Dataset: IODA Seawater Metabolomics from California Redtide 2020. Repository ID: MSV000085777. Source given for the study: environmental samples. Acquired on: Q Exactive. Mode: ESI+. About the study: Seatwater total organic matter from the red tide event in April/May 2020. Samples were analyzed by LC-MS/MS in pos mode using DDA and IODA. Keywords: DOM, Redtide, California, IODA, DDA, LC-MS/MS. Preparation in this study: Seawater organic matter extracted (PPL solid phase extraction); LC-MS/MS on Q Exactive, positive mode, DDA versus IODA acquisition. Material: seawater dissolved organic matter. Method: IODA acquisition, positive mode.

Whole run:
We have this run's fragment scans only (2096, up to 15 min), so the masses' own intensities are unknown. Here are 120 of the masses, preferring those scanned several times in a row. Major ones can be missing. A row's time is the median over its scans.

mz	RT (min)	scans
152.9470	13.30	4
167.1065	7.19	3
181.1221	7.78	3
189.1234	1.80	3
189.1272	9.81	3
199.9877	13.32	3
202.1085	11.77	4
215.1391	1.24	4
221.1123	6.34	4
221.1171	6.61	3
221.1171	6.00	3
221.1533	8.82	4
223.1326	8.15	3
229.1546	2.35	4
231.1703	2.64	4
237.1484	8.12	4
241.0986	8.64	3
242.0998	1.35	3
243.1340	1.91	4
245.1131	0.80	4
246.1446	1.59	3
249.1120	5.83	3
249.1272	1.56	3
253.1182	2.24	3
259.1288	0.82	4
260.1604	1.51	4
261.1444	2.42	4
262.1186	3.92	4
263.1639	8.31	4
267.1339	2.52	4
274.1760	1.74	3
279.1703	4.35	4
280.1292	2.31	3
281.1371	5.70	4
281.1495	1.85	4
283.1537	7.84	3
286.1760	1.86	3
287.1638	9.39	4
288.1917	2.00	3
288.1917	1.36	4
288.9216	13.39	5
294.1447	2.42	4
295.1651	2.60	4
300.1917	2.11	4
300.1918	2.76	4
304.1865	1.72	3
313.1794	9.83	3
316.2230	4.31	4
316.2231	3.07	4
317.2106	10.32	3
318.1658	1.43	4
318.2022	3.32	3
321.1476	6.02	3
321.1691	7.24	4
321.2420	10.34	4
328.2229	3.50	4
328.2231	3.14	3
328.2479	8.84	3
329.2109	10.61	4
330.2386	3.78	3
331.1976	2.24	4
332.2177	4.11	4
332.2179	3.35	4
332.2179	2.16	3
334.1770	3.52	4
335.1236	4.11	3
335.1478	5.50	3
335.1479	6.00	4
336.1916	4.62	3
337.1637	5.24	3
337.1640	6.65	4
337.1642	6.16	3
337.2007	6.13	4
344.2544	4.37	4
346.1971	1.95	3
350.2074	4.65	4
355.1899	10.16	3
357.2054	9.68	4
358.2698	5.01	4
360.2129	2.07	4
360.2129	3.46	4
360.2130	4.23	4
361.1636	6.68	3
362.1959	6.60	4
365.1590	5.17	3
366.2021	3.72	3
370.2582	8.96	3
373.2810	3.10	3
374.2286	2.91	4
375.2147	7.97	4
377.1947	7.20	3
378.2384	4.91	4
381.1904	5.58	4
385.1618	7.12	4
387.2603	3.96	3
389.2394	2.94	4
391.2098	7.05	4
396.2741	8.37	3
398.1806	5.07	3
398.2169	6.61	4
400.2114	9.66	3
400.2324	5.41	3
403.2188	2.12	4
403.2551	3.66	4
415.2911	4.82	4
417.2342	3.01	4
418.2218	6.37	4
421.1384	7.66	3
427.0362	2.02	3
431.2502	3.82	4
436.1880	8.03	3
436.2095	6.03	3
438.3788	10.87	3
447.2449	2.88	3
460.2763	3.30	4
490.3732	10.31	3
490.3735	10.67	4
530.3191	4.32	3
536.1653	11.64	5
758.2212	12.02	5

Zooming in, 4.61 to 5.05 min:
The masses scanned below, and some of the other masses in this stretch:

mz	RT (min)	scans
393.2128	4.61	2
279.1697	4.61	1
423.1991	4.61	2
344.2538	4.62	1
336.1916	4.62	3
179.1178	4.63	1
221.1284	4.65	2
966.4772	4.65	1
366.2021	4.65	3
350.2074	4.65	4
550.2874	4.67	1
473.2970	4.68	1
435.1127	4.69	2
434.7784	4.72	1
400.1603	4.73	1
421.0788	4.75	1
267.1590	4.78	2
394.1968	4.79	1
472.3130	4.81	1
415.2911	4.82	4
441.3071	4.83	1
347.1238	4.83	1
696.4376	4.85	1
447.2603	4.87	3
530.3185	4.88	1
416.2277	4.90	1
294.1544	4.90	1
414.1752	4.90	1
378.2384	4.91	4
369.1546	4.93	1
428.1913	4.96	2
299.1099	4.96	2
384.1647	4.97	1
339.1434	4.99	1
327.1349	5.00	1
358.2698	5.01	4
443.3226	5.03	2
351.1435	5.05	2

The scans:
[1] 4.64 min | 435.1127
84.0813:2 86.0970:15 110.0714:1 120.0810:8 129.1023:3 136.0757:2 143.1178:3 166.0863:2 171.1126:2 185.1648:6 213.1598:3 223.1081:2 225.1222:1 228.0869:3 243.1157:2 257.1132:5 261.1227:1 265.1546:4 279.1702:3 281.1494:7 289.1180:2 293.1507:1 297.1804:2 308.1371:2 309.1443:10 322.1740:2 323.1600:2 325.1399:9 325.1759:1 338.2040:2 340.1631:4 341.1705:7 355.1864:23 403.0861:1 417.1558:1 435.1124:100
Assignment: Low-mass fragments fit 143.1178 C7H15N2O+, 136.0757 C8H10NO+, 129.1023 C6H13N2O+, 120.0810 C8H10N+, 86.0970 C5H12N+, 84.0813 C5H10N+. Formula: undetermined. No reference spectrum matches.

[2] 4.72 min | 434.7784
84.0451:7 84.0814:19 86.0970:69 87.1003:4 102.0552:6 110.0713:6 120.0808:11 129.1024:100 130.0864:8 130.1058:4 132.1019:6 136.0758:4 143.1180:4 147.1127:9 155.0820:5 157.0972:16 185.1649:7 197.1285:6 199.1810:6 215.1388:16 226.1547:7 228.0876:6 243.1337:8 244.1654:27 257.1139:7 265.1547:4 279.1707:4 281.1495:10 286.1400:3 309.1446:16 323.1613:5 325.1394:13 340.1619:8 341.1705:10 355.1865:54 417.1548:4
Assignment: Low-mass fragments fit 157.0972 C7H13N2O2+, 147.1127 C6H15N2O2+, 132.1019 C6H14NO2+, 130.0864 C6H12NO2+, 129.1024 C6H13N2O+, 120.0808 C8H10N+, 110.0713 C5H8N3+, 102.0552 C4H8NO2+, 86.0970 C5H12N+, 84.0814 C5H10N+, 84.0451 C4H6NO+. Formula: undetermined. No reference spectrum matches.

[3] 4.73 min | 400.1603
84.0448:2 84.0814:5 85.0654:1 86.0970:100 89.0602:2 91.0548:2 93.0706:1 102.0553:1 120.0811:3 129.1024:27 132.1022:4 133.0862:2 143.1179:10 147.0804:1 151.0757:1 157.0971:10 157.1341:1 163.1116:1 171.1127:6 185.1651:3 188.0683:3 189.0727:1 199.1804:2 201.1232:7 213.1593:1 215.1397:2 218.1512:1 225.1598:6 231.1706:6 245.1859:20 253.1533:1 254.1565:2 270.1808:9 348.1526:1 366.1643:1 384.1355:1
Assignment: Low-mass fragments fit 157.0971 C7H13N2O2+, 143.1179 C7H15N2O+, 129.1024 C6H13N2O+, 86.0970 C5H12N+. Formula: undetermined. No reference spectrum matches.

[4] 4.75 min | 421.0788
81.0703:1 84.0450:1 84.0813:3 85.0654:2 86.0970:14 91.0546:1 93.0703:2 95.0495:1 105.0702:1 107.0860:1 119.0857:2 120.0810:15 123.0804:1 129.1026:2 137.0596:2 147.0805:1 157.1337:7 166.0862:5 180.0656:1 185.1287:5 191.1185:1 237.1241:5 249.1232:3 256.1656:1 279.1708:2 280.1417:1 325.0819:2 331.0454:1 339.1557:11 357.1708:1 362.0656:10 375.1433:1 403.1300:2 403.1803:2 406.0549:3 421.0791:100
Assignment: Low-mass fragments fit 157.1337 C8H17N2O+, 129.1026 C6H13N2O+, 123.0804 C8H11O+, 120.0810 C8H10N+, 119.0857 C9H11+, 107.0860 C8H11+, 105.0702 C8H9+, 95.0495 C6H7O+, 93.0703 C7H9+, 91.0546 C7H7+, 86.0970 C5H12N+, 85.0654 C5H9O+, 84.0813 C5H10N+, 84.0450 C4H6NO+, 81.0703 C6H9+. Formula: undetermined. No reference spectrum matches.

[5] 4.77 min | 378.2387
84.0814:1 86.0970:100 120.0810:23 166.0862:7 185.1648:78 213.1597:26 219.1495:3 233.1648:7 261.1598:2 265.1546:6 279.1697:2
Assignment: Tentatively Ile-Val-Phe, CCC(C)C(N)C(=O)NC(C(=O)NC(Cc1ccccc1)C(=O)O)C(C)C or a related isomer (C20H31N3O4, [M+H]+). Likely class: Polypeptides.
Ranked candidates for C20H31N3O4 [M+H]+: Ile-Val-Phe, CCC(C)C(N)C(=O)NC(C(=O)NC(Cc1ccccc1)C(=O)O)C(C)C (0.13) | Leu-Val-Phe, CC(C)CC(N)C(=O)NC(C(=O)NC(Cc1ccccc1)C(=O)O)C(C)C (0.10) | Val-Leu-Phe, CC(C)CC(NC(=O)C(N)C(C)C)C(=O)NC(Cc1ccccc1)C(=O)O (0.07) | Val-Ile-Phe, CCC(C)C(NC(=O)C(N)C(C)C)C(=O)NC(Cc1ccccc1)C(=O)O (0.06) | not listed (0.64)
Assigned peaks: 265.1546 = C14H21N2O3+ | 233.1648 = C14H21N2O+ | 213.1597 = C11H21N2O2+ | 185.1648 = C10H21N2O+ | 166.0862 = C9H12NO2+ | 120.0810 = C8H10N+ | 86.0970 = C5H12N+

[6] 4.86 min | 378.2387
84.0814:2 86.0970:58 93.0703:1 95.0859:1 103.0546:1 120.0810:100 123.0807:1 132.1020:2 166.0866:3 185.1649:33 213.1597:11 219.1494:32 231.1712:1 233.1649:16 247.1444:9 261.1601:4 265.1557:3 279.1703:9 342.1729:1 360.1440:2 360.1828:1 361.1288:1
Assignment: Tentatively Ile-Val-Phe, CCC(C)C(N)C(=O)NC(C(=O)NC(Cc1ccccc1)C(=O)O)C(C)C or a related isomer (C20H31N3O4, [M+H]+). Likely class: Polypeptides.
Ranked candidates for C20H31N3O4 [M+H]+: Ile-Val-Phe, CCC(C)C(N)C(=O)NC(C(=O)NC(Cc1ccccc1)C(=O)O)C(C)C (0.13) | Leu-Val-Phe, CC(C)CC(N)C(=O)NC(C(=O)NC(Cc1ccccc1)C(=O)O)C(C)C (0.10) | Val-Leu-Phe, CC(C)CC(NC(=O)C(N)C(C)C)C(=O)NC(Cc1ccccc1)C(=O)O (0.07) | Val-Ile-Phe, CCC(C)C(NC(=O)C(N)C(C)C)C(=O)NC(Cc1ccccc1)C(=O)O (0.06) | not listed (0.64)
Assigned peaks: 279.1703 = C15H23N2O3+ | 247.1444 = C14H19N2O2+ | 233.1649 = C14H21N2O+ | 219.1494 = C13H19N2O+ | 213.1597 = C11H21N2O2+ | 185.1649 = C10H21N2O+ | 120.0810 = C8H10N+ | 86.0970 = C5H12N+

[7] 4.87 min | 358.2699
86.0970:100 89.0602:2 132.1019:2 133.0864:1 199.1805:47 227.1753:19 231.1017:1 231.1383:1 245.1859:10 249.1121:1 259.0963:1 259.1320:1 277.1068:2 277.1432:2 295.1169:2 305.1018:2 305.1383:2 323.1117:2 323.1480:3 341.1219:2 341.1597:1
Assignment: Likely formula C18H35N3O4 ([M+H]+, ion C18H36N3O4+).
Ranked candidates for C18H35N3O4 [M+H]+: Leu-leu-leu, CC(C)CC(N)C(=O)NC(CC(C)C)C(=O)NC(CC(C)C)C(=O)O (0.15) | Ile-Ile-Ile, CCC(C)C(N)C(=O)NC(C(=O)NC(C(=O)O)C(C)CC)C(C)CC (0.04) | not listed (0.81)
Assigned peaks: 245.1859 = C12H25N2O3+ | 227.1753 = C12H23N2O2+ | 199.1805 = C11H23N2O+ | 86.0970 = C5H12N+

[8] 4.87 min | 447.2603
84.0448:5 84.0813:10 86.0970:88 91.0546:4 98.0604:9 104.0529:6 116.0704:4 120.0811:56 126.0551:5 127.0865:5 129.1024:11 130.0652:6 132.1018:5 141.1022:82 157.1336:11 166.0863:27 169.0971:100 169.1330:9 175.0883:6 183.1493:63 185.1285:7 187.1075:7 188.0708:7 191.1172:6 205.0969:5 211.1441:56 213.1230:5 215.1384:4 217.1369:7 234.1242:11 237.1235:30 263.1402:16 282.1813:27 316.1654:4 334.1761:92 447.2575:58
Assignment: Low-mass fragments fit 157.1336 C8H17N2O+, 141.1022 C7H13N2O+, 132.1018 C6H14NO2+, 130.0652 C9H8N+, 129.1024 C6H13N2O+, 120.0811 C8H10N+, 98.0604 C5H8NO+, 86.0970 C5H12N+, 84.0813 C5H10N+. Ranked ion formulas (unconfirmed): C23H35N4O5+ 0.29. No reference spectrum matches.

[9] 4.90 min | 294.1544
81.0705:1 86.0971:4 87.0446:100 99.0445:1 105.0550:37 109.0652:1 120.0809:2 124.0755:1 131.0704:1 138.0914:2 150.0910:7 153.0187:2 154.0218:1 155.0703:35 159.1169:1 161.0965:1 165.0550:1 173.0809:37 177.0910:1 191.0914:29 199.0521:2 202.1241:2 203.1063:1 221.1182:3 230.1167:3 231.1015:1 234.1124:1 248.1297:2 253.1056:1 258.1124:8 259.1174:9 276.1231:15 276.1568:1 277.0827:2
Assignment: [M+NH4]+ of C12H20O7; best candidate, uncertain: 3R-[3R-(3R-Hydroxybutyryloxy)-butyryloxy)buteric acid, CC(O)CC(=O)OC(C)CC(=O)OC(C)CC(=O)O. Likely class: Carboxylic acids and derivatives.
Ranked candidates for C12H20O7 [M+NH4]+: 3R-[3R-(3R-Hydroxybutyryloxy)-butyryloxy)buteric acid, CC(O)CC(=O)OC(C)CC(=O)OC(C)CC(=O)O (0.69) | not listed (0.31)
Assigned peaks: 259.1174 = C12H19O6+ | 191.0914 = C8H15O5+ | 173.0809 = C8H13O4+ | 155.0703 = C8H11O3+ | 150.0910 = C9H12NO+ | 105.0550 = C4H9O3+ | 87.0446 = C4H7O2+

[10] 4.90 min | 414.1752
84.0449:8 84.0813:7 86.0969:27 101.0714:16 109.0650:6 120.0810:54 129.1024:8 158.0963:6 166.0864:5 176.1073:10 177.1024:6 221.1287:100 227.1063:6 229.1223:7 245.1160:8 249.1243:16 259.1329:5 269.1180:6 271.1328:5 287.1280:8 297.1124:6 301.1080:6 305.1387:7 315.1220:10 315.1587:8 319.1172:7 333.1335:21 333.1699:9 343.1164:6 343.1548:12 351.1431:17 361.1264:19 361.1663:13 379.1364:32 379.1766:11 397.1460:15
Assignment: Ion formula C19H28NO9+; adduct and structure open. This scan alone may not settle the call.

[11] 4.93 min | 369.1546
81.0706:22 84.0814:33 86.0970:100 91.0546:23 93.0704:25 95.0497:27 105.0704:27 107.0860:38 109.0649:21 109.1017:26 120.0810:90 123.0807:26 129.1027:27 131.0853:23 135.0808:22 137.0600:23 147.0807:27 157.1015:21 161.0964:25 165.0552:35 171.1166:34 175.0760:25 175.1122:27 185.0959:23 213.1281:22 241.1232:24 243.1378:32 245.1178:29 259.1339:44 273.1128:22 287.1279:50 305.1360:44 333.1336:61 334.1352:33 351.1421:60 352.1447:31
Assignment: Neutral losses: 2 H2O to 333.1336. Low-mass fragments fit 171.1166 C13H15+, 157.1015 C12H13+, 135.0808 C9H11O+, 131.0853 C10H11+, 129.1027 C6H13N2O+, 123.0807 C8H11O+, 120.0810 C8H10N+, 109.1017 C8H13+, 109.0649 C7H9O+, 107.0860 C8H11+, 105.0704 C8H9+, 95.0497 C6H7O+, 93.0704 C7H9+, 91.0546 C7H7+, 86.0970 C5H12N+, 84.0814 C5H10N+, 81.0706 C6H9+. Ranked ion formulas (unconfirmed): C19H21N4O4+ 0.12. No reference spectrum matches.

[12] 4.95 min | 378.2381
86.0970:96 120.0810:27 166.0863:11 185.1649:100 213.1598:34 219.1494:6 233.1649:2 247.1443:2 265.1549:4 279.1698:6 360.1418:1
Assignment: Tentatively Ile-Val-Phe, CCC(C)C(N)C(=O)NC(C(=O)NC(Cc1ccccc1)C(=O)O)C(C)C or a related isomer (C20H31N3O4, [M+H]+). Likely class: Polypeptides.
Ranked candidates for C20H31N3O4 [M+H]+: Ile-Val-Phe, CCC(C)C(N)C(=O)NC(C(=O)NC(Cc1ccccc1)C(=O)O)C(C)C (0.13) | Leu-Val-Phe, CC(C)CC(N)C(=O)NC(C(=O)NC(Cc1ccccc1)C(=O)O)C(C)C (0.10) | Val-Leu-Phe, CC(C)CC(NC(=O)C(N)C(C)C)C(=O)NC(Cc1ccccc1)C(=O)O (0.07) | Val-Ile-Phe, CCC(C)C(NC(=O)C(N)C(C)C)C(=O)NC(Cc1ccccc1)C(=O)O (0.06) | not listed (0.64)
Assigned peaks: 279.1698 = C15H23N2O3+ | 219.1494 = C13H19N2O+ | 213.1598 = C11H21N2O2+ | 185.1649 = C10H21N2O+ | 166.0863 = C9H12NO2+ | 120.0810 = C8H10N+ | 86.0970 = C5H12N+

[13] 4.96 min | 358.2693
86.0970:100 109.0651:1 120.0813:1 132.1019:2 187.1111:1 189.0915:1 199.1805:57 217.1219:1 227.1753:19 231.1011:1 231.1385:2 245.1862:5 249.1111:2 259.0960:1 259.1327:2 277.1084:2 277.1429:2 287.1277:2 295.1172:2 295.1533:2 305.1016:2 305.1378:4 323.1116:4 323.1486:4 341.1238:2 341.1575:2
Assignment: Likely formula C18H35N3O4 ([M+H]+, ion C18H36N3O4+).
Assigned peaks: 245.1862 = C12H25N2O3+ | 227.1753 = C12H23N2O2+ | 199.1805 = C11H23N2O+ | 86.0970 = C5H12N+

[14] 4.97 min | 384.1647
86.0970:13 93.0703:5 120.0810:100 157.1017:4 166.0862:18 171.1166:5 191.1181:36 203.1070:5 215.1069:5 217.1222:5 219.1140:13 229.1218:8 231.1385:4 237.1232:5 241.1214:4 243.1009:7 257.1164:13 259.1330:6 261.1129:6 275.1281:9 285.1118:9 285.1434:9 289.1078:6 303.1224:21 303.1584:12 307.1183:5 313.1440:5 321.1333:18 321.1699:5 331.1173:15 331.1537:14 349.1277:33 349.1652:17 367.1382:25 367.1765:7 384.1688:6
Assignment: Ion formula C18H26NO8+; adduct and structure open.
Assigned peaks: 384.1688 = C18H26NO8+ precursor | 367.1382 = C18H23O8+ | 349.1277 = C18H21O7+ | 331.1173 = C18H19O6+ | 321.1333 = C17H21O6+ | 307.1183 = C16H19O6+ | 303.1224 = C17H19O5+ | 289.1078 = C16H17O5+ | 285.1118 = C17H17O4+ | 275.1281 = C16H19O4+ | 261.1129 = C15H17O4+ | 259.1330 = C16H19O3+ | 257.1164 = C16H17O3+ | 243.1009 = C15H15O3+ | 231.1385 = C15H19O2+ | 229.1218 = C15H17O2+ | 217.1222 = C14H17O2+ | 215.1069 = C14H15O2+ | 203.1070 = C13H15O2+ | 171.1166 = C13H15+ | 166.0862 = C9H12NO2+ | 157.1017 = C12H13+ | 93.0703 = C7H9+

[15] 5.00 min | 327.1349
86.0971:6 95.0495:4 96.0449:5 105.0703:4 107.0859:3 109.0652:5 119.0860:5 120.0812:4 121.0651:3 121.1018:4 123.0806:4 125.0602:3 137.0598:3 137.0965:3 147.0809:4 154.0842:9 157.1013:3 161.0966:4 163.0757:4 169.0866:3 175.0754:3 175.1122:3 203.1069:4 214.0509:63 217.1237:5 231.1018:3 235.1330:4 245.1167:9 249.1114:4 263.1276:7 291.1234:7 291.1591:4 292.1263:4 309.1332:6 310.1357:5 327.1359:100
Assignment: Likely formula C13H24N2O4S ([M+Na]+, ion C13H24N2NaO4S+). Likely class: Carboxylic acids and derivatives.
Assigned peaks: 327.1359 = C13H24N2NaO4S+ precursor | 231.1018 = C9H20NaO3S+ | 214.0509 = C7H13NNaO3S+ | 175.1122 = C12H15O+ | 175.0754 = C11H11O2+ | 169.0866 = C9H13O3+ | 163.0757 = C10H11O2+ | 161.0966 = C11H13O+ | 157.1013 = C12H13+ | 154.0842 = C6H13NNaO2+ | 147.0809 = C10H11O+ | 137.0965 = C9H13O+ | 137.0598 = C8H9O2+ | 125.0602 = C7H9O2+ | 123.0806 = C8H11O+ | 121.1018 = C9H13+ | 121.0651 = C8H9O+ | 120.0812 = C8H10N+ | 119.0860 = C9H11+ | 109.0652 = C7H9O+ | 107.0859 = C8H11+ | 105.0703 = C8H9+ | 96.0449 = C5H6NO+ | 95.0495 = C6H7O+ | 86.0971 = C5H12N+

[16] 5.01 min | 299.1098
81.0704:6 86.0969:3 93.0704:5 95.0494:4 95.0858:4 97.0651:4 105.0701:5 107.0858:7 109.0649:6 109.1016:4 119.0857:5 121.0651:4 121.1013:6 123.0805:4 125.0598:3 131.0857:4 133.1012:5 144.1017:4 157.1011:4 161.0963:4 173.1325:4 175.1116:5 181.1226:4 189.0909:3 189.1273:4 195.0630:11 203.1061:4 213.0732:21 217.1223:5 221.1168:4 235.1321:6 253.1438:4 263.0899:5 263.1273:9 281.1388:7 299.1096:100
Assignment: Appears at about the same time as scan 9, and the two masses fit one molecule, C12H20O7, as [M+NH4]+ there and [M+Na]+ here. From this scan alone: Neutral losses: 2 H2O to 263.0899. Low-mass fragments fit 173.1325 C13H17+, 157.1011 C12H13+, 133.1012 C10H13+, 131.0857 C10H11+, 125.0598 C7H9O2+, 123.0805 C8H11O+, 121.1013 C9H13+, 121.0651 C8H9O+, 119.0857 C9H11+, 109.1016 C8H13+, 109.0649 C7H9O+, 107.0858 C8H11+, 105.0701 C8H9+, 97.0651 C6H9O+, 95.0858 C7H11+, 95.0494 C6H7O+, 93.0704 C7H9+, 86.0969 C5H12N+, 81.0704 C6H9+. Formula: undetermined. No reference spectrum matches.

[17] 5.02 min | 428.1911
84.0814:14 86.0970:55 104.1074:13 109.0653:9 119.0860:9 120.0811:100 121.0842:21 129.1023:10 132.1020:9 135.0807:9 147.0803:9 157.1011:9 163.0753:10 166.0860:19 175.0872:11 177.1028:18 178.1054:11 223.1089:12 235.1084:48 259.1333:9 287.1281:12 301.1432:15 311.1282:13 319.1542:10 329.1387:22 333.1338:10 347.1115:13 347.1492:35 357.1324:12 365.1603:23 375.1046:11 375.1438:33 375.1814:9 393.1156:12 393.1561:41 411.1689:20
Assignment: Ion formula C20H30NO9+; adduct and structure open.
Assigned peaks: 393.1561 = C20H25O8+ | 375.1438 = C20H23O7+ | 365.1603 = C19H25O7+ | 357.1324 = C20H21O6+ | 347.1492 = C19H23O6+ | 347.1115 = C18H19O7+ | 333.1338 = C18H21O6+ | 329.1387 = C19H21O5+ | 319.1542 = C18H23O5+ | 311.1282 = C19H19O4+ | 301.1432 = C18H21O4+ | 287.1281 = C17H19O4+ | 259.1333 = C16H19O3+ | 166.0860 = C9H12NO2+ | 163.0753 = C10H11O2+ | 157.1011 = C12H13+ | 147.0803 = C10H11O+ | 135.0807 = C9H11O+ | 119.0860 = C9H11+ | 109.0653 = C7H9O+

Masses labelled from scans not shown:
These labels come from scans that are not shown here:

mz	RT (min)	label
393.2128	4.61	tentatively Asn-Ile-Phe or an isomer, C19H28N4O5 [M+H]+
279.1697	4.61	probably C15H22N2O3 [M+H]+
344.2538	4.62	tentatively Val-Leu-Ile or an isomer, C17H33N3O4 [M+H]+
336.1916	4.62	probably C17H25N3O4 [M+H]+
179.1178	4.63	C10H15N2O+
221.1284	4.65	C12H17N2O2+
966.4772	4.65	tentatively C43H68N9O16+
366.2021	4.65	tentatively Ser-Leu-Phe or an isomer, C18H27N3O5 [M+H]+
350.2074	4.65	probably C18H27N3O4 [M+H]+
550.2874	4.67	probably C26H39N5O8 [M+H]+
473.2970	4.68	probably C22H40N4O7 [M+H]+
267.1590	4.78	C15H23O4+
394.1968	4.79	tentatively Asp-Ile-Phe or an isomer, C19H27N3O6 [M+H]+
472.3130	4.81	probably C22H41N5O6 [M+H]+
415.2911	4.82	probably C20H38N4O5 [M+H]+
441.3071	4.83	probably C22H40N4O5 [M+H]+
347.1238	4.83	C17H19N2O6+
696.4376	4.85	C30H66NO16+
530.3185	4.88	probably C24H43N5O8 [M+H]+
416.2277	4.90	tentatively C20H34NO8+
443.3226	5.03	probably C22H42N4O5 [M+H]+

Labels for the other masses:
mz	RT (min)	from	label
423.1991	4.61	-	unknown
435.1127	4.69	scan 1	unknown
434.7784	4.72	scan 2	unknown
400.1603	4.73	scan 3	unknown
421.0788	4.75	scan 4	unknown
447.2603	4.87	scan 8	unknown
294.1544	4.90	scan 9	tentatively 3R-[3R-(3R-Hydroxybutyryloxy)-butyryloxy)buteric acid, C12H20O7 [M+NH4]+
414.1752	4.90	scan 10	probably C19H28NO9+
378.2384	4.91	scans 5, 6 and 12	tentatively Ile-Val-Phe or an isomer, C20H31N3O4 [M+H]+
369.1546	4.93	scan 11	unknown
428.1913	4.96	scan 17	C20H30NO9+
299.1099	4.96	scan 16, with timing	probably [M+Na]+ of the molecule that gives 294.1544 (C12H20O7)
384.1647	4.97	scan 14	C18H26NO8+
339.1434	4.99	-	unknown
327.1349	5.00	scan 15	probably C13H24N2O4S [M+Na]+
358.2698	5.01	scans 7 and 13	probably C18H35N3O4 [M+H]+
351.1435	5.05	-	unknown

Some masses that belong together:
- At 4.90 min, 2 masses probably come from one molecule, tentatively 3R-[3R-(3R-Hydroxybutyryloxy)-butyryloxy)buteric acid (C12H20O7): 294.1544 [M+NH4]+ and 299.1099 [M+Na]+.